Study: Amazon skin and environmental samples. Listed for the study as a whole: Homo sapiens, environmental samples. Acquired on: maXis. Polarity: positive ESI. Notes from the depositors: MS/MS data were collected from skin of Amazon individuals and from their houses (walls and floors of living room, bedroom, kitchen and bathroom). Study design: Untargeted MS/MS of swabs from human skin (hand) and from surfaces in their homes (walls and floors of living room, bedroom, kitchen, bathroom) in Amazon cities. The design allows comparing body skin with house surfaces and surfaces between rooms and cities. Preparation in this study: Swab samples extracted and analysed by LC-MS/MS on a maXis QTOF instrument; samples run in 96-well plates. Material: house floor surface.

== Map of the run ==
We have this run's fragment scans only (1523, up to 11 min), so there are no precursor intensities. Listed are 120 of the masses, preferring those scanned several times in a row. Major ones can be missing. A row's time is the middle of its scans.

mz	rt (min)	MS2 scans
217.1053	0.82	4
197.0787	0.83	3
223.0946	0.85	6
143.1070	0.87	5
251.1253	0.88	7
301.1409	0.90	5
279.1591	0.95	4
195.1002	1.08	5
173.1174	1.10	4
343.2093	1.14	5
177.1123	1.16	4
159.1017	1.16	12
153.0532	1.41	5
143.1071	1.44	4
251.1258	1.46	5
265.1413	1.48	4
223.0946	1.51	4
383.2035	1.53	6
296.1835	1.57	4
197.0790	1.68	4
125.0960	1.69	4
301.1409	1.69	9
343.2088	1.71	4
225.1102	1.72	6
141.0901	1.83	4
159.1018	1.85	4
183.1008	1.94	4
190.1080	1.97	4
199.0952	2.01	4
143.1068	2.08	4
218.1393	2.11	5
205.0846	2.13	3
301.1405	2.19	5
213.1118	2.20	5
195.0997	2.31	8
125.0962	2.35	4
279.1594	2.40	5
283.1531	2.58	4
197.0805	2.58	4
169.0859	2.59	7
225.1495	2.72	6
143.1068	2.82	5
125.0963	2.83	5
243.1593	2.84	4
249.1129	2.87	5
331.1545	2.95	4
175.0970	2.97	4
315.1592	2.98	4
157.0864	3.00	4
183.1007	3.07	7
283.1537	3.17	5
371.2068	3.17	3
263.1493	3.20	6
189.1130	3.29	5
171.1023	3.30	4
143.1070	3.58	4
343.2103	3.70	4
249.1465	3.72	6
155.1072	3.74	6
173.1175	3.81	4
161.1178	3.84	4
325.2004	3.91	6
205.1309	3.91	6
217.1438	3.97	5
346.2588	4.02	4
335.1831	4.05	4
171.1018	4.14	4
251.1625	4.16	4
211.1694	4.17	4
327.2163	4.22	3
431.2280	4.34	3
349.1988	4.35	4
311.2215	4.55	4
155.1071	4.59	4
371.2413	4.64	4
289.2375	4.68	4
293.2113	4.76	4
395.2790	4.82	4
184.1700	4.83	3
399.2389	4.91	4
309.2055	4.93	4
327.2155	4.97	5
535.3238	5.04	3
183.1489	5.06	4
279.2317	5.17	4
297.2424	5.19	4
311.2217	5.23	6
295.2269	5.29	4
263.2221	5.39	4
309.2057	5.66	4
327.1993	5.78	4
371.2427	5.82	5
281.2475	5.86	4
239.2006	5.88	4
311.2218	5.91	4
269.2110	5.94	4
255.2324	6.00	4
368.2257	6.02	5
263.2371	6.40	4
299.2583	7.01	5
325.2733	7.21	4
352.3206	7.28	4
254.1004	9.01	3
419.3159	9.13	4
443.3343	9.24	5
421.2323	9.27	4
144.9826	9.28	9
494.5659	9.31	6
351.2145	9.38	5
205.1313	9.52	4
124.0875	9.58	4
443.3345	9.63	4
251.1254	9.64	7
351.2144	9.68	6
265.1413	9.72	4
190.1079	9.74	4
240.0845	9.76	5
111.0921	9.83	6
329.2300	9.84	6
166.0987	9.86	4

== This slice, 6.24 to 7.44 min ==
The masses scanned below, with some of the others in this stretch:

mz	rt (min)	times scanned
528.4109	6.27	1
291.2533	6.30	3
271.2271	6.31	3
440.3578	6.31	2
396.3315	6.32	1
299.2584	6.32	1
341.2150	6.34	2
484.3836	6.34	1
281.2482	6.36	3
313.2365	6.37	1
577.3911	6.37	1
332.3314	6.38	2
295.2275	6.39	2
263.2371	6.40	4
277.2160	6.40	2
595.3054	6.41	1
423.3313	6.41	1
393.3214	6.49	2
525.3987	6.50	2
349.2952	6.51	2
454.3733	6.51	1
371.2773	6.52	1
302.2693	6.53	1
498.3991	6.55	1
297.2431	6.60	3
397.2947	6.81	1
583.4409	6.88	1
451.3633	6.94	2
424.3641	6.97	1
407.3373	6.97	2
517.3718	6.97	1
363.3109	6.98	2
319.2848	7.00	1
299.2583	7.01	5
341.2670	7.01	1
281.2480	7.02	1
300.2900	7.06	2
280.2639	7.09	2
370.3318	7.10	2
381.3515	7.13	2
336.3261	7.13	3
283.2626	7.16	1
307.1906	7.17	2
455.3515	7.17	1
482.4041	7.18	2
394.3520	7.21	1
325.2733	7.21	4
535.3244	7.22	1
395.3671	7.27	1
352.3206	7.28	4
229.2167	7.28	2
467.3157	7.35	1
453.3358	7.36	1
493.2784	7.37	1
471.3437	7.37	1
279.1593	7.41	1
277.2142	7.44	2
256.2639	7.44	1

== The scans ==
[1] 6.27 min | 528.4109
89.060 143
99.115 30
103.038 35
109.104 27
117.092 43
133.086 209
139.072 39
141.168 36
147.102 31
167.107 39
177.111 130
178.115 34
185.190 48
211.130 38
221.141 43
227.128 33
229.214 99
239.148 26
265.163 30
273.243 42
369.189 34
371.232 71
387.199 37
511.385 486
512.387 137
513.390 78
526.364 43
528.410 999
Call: Best ion formula, uncertain: C26H58NO9+. This scan alone may not settle the call.
Structure candidates for C26H54O9 [M+NH4]+, most likely first:
  CCCCCCCCCCOCCOCCOCCOCCOCCOCCOCCOCCO 32%
  something else 68%
Fragment ions:
  89.060: C4H9O2+
  103.038: C4H7O3+
  133.086: C6H13O3+
  147.102: C7H15O3+
  167.107: C10H15O2+
  185.190: C12H25O+
  227.128: C12H19O4+
  239.148: C10H23O6+
  265.163: C12H25O6+
  273.243: C16H33O3+
  511.385: C26H55O9+ (NH3 lost)
  528.410: C26H58NO9+ (precursor)

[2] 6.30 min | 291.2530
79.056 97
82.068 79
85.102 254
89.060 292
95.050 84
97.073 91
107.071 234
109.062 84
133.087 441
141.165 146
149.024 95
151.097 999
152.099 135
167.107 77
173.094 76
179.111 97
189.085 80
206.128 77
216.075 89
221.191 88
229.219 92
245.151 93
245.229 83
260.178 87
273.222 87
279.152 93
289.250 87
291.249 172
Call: Likely formula C16H34O4 ([M+H]+, ion C16H35O4+). Likely class: Organooxygen compounds.
Fragment ions:
  85.102: C6H13+
  95.050: C6H7O+
  107.071: C4H11O3+
  151.097: C6H15O4+
  221.191: C15H25O+

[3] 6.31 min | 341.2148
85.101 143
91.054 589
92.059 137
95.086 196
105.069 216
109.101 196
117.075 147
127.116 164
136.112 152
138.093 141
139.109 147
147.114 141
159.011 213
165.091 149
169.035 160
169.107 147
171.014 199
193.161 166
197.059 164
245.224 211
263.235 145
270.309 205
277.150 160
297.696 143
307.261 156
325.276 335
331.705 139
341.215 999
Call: Best ion formula, uncertain: C19H33O3S+.

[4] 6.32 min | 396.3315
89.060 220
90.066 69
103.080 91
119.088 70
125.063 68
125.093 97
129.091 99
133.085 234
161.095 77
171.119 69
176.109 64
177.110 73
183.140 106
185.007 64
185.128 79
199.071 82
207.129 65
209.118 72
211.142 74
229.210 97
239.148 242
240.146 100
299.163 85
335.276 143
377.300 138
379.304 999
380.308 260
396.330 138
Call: Likely formula C20H42O6 ([M+NH4]+, ion C20H46NO6+). Likely class: Organooxygen compounds. This scan alone may not settle the call.
Structure candidates for C20H42O6 [M+NH4]+, most likely first:
  2-[2-[2-[2-(2-decoxyethoxy)ethoxy]ethoxy]ethoxy]ethanol, CCCCCCCCCCOCCOCCOCCOCCOCCO 28%
  CC(C)CCCCCCCOCCOCCOCCOCCOCCO 9%
  CCCCCCC(C)CCOCCOCCOCCOCCOCCO 4%
  CCCCC(C)CCCCOCCOCCOCCOCCOCCO 4%
  CCCCCCCC(C)COCCOCCOCCOCCOCCO 4%
  something else 51%
Fragment ions:
  89.060: C4H9O2+
  129.091: C7H13O2+
  133.085: C6H13O3+
  239.148: C10H23O6+
  240.146: C9H22NO6+
  379.304: C20H43O6+ (NH3 lost)
  396.330: C20H46NO6+ (precursor)

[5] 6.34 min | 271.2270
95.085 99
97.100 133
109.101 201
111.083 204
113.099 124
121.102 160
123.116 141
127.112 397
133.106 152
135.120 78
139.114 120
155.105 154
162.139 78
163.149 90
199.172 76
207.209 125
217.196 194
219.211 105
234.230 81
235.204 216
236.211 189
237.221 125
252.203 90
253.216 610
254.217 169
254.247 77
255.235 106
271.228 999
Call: The ion is C16H31O3+.

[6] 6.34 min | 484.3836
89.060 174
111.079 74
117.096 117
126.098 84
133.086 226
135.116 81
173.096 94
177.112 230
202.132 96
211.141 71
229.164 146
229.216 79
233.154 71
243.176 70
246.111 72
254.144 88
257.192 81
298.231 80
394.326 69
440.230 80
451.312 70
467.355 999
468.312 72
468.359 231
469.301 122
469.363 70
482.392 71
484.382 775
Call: Best ion formula, uncertain: C24H54NO8+. This scan alone may not settle the call.

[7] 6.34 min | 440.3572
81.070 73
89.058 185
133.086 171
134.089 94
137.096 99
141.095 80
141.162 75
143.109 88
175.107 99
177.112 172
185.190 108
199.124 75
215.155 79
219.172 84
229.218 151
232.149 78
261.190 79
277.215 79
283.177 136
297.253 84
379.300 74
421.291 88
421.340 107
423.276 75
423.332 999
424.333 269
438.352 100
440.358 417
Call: Best ion formula, uncertain: C22H50NO7+.
Structure candidates for C22H46O7 [M+NH4]+, most likely first:
  CCCCCCCCCCOCCOCCOCCOCCOCCOCCO 45%
  something else 55%
Fragment ions:
  81.070: C6H9+
  133.086: C6H13O3+
  137.096: C9H13O+
  177.112: C8H17O4+
  185.190: C12H25O+
  229.218: C14H29O2+
  423.332: C22H47O7+ (NH3 lost)

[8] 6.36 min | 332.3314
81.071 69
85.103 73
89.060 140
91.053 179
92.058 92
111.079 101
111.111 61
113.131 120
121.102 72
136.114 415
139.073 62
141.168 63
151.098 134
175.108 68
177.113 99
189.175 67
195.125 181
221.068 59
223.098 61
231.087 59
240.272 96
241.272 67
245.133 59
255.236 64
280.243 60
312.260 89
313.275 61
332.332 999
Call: Best ion formula, uncertain: C23H42N+. Some main peaks are unassigned, so the spectrum may be mixed.

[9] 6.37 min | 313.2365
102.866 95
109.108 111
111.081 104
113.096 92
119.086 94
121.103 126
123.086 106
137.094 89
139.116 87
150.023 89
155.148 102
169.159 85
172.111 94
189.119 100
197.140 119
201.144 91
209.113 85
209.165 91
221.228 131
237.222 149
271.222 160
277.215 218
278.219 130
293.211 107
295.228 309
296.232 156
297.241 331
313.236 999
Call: Best ion formula, uncertain: C16H34NaO4+. Another ion of the same compound would help confirm this.

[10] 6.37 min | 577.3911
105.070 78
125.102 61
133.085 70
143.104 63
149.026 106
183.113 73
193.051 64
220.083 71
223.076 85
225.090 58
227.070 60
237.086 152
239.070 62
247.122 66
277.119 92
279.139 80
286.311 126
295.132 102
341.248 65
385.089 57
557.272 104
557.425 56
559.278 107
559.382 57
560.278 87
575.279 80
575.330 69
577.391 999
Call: Best ion formula, uncertain: C28H58NaO10+. Another ion of the same compound would help confirm this.

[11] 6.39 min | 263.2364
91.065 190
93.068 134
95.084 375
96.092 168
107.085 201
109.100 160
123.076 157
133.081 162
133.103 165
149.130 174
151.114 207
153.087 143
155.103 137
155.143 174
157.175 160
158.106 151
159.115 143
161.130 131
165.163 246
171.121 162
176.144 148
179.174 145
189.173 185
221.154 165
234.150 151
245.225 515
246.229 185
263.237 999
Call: Best ion formula, uncertain: C18H31O+. Some main peaks are unassigned, so the spectrum may be mixed.

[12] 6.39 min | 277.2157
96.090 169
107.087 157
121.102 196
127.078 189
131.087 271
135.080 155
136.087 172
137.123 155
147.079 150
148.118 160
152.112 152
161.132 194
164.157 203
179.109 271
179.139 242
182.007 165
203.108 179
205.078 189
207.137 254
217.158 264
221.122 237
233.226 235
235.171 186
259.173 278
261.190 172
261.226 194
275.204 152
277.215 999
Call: Best ion formula, uncertain: C18H29O2+. Some main peaks are unassigned, so the spectrum may be mixed.

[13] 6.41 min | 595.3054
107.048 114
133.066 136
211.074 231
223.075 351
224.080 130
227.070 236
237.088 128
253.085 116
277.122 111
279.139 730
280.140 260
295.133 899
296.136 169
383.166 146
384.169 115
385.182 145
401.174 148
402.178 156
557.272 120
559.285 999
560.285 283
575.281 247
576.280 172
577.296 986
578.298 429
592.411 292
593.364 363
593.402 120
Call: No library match. No formula scored well. Losses from the precursor: H2O to 577.296, 2 H2O to 559.285.

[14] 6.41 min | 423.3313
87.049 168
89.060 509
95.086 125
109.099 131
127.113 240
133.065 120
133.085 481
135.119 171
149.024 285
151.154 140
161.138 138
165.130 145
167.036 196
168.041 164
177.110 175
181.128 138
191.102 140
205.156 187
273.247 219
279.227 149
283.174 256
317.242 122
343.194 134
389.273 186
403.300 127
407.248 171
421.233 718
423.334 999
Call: Best ion formula, uncertain: C22H47O7+. This scan alone may not settle the call. Some main peaks are unassigned, so the spectrum may be mixed.

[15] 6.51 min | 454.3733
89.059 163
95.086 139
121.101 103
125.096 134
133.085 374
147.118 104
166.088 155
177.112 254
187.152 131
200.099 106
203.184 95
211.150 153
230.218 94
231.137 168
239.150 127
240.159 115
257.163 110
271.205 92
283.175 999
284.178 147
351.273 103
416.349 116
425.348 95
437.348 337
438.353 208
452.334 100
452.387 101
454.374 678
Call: Best ion formula, uncertain: C23H52NO7+.
Structure candidates for C23H48O7 [M+NH4]+, most likely first:
  CCCCCCCCCCCOCCOCCOCCOCCOCCOCCO 12%
  CCCCCCC(CCCC)OCCOCCOCCOCCOCCOCCO 4%
  something else 84%
Fragment ions:
  89.059: C4H9O2+
  95.086: C7H11+
  121.101: C9H13+
  125.096: C8H13O+
  133.085: C6H13O3+
  177.112: C8H17O4+
  239.150: C10H23O6+
  240.159: C13H22NO3+
  283.175: C12H27O7+
  351.273: C18H39O6+
  437.348: C23H49O7+ (NH3 lost)
  454.374: C23H52NO7+ (precursor)

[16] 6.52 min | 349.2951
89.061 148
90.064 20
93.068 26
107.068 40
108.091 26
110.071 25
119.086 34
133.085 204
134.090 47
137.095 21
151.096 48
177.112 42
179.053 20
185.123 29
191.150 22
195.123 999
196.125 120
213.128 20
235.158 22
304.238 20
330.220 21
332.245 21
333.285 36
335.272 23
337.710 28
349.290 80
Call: Likely formula C19H40O5 ([M+H]+, ion C19H41O5+). This scan alone may not settle the call.
Structure candidates for C19H40O5 [M+H]+, most likely first:
  2-[2-[2-(2-undecoxyethoxy)ethoxy]ethoxy]ethanol, CCCCCCCCCCCOCCOCCOCCOCCO 30%
  2-[2-[2-[2-(3-methyldecoxy)ethoxy]ethoxy]ethoxy]ethanol, CCCCCCCC(C)CCOCCOCCOCCOCCO 6%
  2-[2-[2-[2-(2-methyldecoxy)ethoxy]ethoxy]ethoxy]ethanol, CCCCCCCCC(C)COCCOCCOCCOCCO 4%
  2-[2-[2-(2-undecan-5-yloxyethoxy)ethoxy]ethoxy]ethanol, CCCCCCC(CCCC)OCCOCCOCCOCCO 3%
  2-[2-[2-[2-(4-methyldecoxy)ethoxy]ethoxy]ethoxy]ethanol, CCCCCCC(C)CCCOCCOCCOCCOCCO 3%
  something else 54%
Fragment ions:
  151.096: C6H15O4+
  195.123: C8H19O5+

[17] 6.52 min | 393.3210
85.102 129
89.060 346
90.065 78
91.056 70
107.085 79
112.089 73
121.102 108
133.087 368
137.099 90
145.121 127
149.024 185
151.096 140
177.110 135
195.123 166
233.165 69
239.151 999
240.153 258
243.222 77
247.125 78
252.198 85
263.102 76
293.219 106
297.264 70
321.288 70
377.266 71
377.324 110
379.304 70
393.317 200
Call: The ion is C21H45O6+. This scan alone may not settle the call.

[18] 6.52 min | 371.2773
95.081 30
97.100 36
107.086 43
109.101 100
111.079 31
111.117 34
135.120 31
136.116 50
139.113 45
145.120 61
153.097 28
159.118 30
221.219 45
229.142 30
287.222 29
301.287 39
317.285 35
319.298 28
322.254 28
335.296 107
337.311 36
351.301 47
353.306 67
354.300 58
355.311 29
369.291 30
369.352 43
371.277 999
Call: Elutes with scan 16, and together they fit one molecule, C19H40O5, as [M+H]+ there and [M+Na]+ here. So this ion is probably C19H40NaO5+.

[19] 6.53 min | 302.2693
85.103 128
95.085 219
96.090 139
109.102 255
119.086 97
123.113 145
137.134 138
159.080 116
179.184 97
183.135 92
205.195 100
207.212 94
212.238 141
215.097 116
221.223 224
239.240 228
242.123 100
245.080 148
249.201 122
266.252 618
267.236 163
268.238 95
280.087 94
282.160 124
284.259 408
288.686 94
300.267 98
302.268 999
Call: Best ion formula, uncertain: C17H36NO3+.

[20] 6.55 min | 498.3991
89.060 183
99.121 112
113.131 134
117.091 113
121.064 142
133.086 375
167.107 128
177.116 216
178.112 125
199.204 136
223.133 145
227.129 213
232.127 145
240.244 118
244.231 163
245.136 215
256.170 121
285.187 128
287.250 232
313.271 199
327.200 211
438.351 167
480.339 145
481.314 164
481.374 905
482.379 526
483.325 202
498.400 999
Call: Best ion formula, uncertain: C25H56NO8+. This scan alone may not settle the call.

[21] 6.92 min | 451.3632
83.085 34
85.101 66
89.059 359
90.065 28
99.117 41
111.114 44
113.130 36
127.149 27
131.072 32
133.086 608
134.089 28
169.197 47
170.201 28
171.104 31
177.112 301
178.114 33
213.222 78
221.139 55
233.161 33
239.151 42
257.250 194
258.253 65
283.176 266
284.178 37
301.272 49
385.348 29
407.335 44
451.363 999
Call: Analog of Laureth-5 (CCCCCCCCCCCCOCCOCCOCCOCCOCCO); mass difference +44.0262, +C2H4O. That gives C24H50O7 ([M+H]+). The link is tentative.
Fragment ions:
  85.101: C6H13+
  99.117: C7H15+
  213.222: C14H29O+
  283.176: C12H27O7+
  407.335: C22H47O6+ (C2H4O lost)
  451.363: C24H51O7+ (precursor)

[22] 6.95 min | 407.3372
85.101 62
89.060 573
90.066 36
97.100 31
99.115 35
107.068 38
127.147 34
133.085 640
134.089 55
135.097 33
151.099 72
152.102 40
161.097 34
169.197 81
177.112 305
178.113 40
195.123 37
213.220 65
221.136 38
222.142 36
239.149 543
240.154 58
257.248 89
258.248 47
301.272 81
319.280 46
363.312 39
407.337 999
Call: [M+H]+ of C22H46O6. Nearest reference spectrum Laureth-5, C(CCCCCCCCC)CCOCCOCCOCCOCCOCCO; the fit is partial, so an isomer is as likely. Chain isomers are possible. (Organic oxygen compounds / Organooxygen compounds).
Fragment ions:
  85.101: C6H13+
  97.100: C7H13+
  195.123: C8H19O5+
  239.149: C10H23O6+
  407.337: C22H47O6+ (precursor)

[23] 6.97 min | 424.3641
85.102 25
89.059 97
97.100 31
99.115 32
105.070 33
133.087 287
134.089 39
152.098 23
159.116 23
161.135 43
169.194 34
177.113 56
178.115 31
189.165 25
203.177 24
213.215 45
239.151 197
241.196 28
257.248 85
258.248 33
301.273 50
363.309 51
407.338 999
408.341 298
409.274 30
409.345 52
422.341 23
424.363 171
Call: Appears at about the same time as scan 22, and the two masses fit one molecule, C22H46O6, as [M+H]+ there and [M+NH4]+ here. The ion is then C22H50NO6+.
Fragment ions:
  363.309: C20H43O5+ (C2H7NO lost)
  407.338: C22H47O6+ (NH3 lost)
  424.363: C22H50NO6+ (precursor)

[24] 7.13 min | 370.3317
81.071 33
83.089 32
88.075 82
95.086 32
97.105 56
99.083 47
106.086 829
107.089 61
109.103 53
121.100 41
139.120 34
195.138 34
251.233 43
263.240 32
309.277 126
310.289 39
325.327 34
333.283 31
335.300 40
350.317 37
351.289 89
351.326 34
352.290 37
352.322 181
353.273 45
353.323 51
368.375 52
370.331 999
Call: The ion is C22H44NO3+.
Fragment ions:
  88.075: C4H10NO+
  106.086: C4H12NO2+
  121.100: C9H13+
  195.138: C12H19O2+
  309.277: C20H37O2+ (C2H7NO lost)
  352.322: C22H42NO2+ (H2O lost)
  370.331: C22H44NO3+ (precursor)

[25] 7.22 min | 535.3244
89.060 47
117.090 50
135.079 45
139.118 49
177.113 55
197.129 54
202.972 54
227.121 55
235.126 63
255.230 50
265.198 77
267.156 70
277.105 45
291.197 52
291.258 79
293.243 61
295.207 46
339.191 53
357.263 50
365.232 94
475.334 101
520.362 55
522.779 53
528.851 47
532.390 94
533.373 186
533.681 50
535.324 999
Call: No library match. No formula scored well. Fragments with one fitting formula: 89.060 C4H9O2+.

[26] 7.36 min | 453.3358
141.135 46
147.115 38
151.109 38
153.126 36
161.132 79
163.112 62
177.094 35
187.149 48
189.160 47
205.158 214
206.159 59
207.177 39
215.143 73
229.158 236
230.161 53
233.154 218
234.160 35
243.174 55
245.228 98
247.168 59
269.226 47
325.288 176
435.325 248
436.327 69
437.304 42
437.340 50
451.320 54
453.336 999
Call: The ion is C30H45O3+.
Fragment ions:
  161.132: C12H17+
  163.112: C11H15O+
  187.149: C14H19+
  205.158: C14H21O+
  215.143: C15H19O+
  229.158: C16H21O+
  233.154: C15H21O2+
  234.160: C15H22O2+•
  243.174: C17H23O+
  245.228: C18H29+
  269.226: C20H29+
  325.288: C24H37+
  435.325: C30H43O2+ (H2O lost)
  437.304: C29H41O3+ (CH4 lost)
  453.336: C30H45O3+ (precursor)

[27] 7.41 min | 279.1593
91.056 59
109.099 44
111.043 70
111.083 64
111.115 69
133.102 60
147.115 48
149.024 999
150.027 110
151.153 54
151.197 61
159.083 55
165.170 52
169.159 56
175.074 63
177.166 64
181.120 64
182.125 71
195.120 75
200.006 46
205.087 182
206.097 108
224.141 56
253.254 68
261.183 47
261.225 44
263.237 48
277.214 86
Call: Likely formula C16H22O4 ([M+H]+, ion C16H23O4+). Likely class: Benzene and substituted derivatives.
Structure candidates for C16H22O4 [M+H]+, most likely first:
  Dibutyl phthalate, CCCCOC(=O)c1ccccc1C(=O)OCCCC 24%
  Octyl hydrogen phthalate, CCCCCCCCOC(=O)c1ccccc1C(=O)O 3%
  something else 73%
Fragment ions:
  111.043: C6H7O2+
  133.102: C10H13+
  149.024: C8H5O3+
  205.087: C12H13O3+ (C4H10O lost)

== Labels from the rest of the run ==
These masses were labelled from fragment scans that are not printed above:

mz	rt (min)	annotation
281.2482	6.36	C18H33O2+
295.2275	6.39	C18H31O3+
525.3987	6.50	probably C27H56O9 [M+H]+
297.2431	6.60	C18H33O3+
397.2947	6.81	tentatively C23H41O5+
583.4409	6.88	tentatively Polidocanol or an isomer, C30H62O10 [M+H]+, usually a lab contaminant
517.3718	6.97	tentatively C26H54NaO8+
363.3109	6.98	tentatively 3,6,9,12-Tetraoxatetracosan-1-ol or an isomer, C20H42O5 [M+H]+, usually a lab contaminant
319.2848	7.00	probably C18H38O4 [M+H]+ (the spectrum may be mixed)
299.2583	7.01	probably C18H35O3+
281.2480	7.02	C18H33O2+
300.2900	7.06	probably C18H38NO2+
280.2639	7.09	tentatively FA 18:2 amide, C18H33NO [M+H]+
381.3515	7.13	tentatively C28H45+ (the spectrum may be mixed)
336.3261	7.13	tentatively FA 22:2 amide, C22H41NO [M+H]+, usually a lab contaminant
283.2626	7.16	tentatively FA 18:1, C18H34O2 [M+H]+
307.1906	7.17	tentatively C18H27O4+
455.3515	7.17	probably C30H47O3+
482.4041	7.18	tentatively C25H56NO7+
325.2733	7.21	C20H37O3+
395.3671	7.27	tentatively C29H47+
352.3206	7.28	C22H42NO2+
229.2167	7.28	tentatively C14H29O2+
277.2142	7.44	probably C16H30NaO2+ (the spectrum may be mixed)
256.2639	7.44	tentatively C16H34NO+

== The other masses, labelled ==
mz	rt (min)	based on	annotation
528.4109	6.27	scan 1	tentatively C26H58NO9+
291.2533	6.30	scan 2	probably C16H34O4 [M+H]+
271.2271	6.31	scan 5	probably C16H31O3+
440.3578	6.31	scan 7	tentatively C22H50NO7+
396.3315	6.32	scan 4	probably C20H42O6 [M+NH4]+
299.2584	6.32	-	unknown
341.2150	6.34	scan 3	tentatively C19H33O3S+
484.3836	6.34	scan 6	tentatively C24H54NO8+
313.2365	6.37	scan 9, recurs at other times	tentatively C16H34NaO4+ (perhaps background, or a peak's tail)
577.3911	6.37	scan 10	tentatively C28H58NaO10+
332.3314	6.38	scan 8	tentatively C23H42N+ (the spectrum may be mixed)
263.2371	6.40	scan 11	tentatively C18H31O+ (the spectrum may be mixed)
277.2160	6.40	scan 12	tentatively C18H29O2+ (the spectrum may be mixed)
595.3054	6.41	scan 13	unknown
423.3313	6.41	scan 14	tentatively C22H47O7+ (the spectrum may be mixed)
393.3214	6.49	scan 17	probably C21H45O6+
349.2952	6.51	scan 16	probably C19H40O5 [M+H]+
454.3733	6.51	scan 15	tentatively C23H52NO7+
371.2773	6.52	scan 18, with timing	probably [M+Na]+ of the molecule that gives 349.2952 (C19H40O5)
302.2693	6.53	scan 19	tentatively C17H36NO3+
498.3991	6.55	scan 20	tentatively C25H56NO8+
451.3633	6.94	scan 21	probably C24H50O7 [M+H]+
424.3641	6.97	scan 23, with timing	probably [M+NH4]+ of the molecule that gives 407.3373 (tentatively Laureth-5 or an isomer), usually a lab contaminant
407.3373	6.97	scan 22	tentatively Laureth-5 or an isomer, C22H46O6 [M+H]+, usually a lab contaminant
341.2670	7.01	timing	probably [M+Na]+ of the molecule that gives 319.2848 (C18H38O4)
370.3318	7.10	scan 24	C22H44NO3+
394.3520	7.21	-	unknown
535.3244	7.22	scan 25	unknown
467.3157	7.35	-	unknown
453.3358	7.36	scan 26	C30H45O3+
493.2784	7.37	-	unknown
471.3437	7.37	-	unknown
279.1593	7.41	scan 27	probably C16H22O4 [M+H]+

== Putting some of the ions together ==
- At 6.51 min, 2 masses probably come from one molecule, C19H40O5: 349.2952 [M+H]+ and 371.2773 [M+Na]+.
- At 6.97 min, 2 masses probably come from one molecule, tentatively Laureth-5 or an isomer (C22H46O6), usually a lab contaminant: 407.3373 [M+H]+ and 424.3641 [M+NH4]+.
- At 7.00 min, 2 masses probably come from one molecule, C18H38O4: 319.2848 [M+H]+ and 341.2670 [M+Na]+.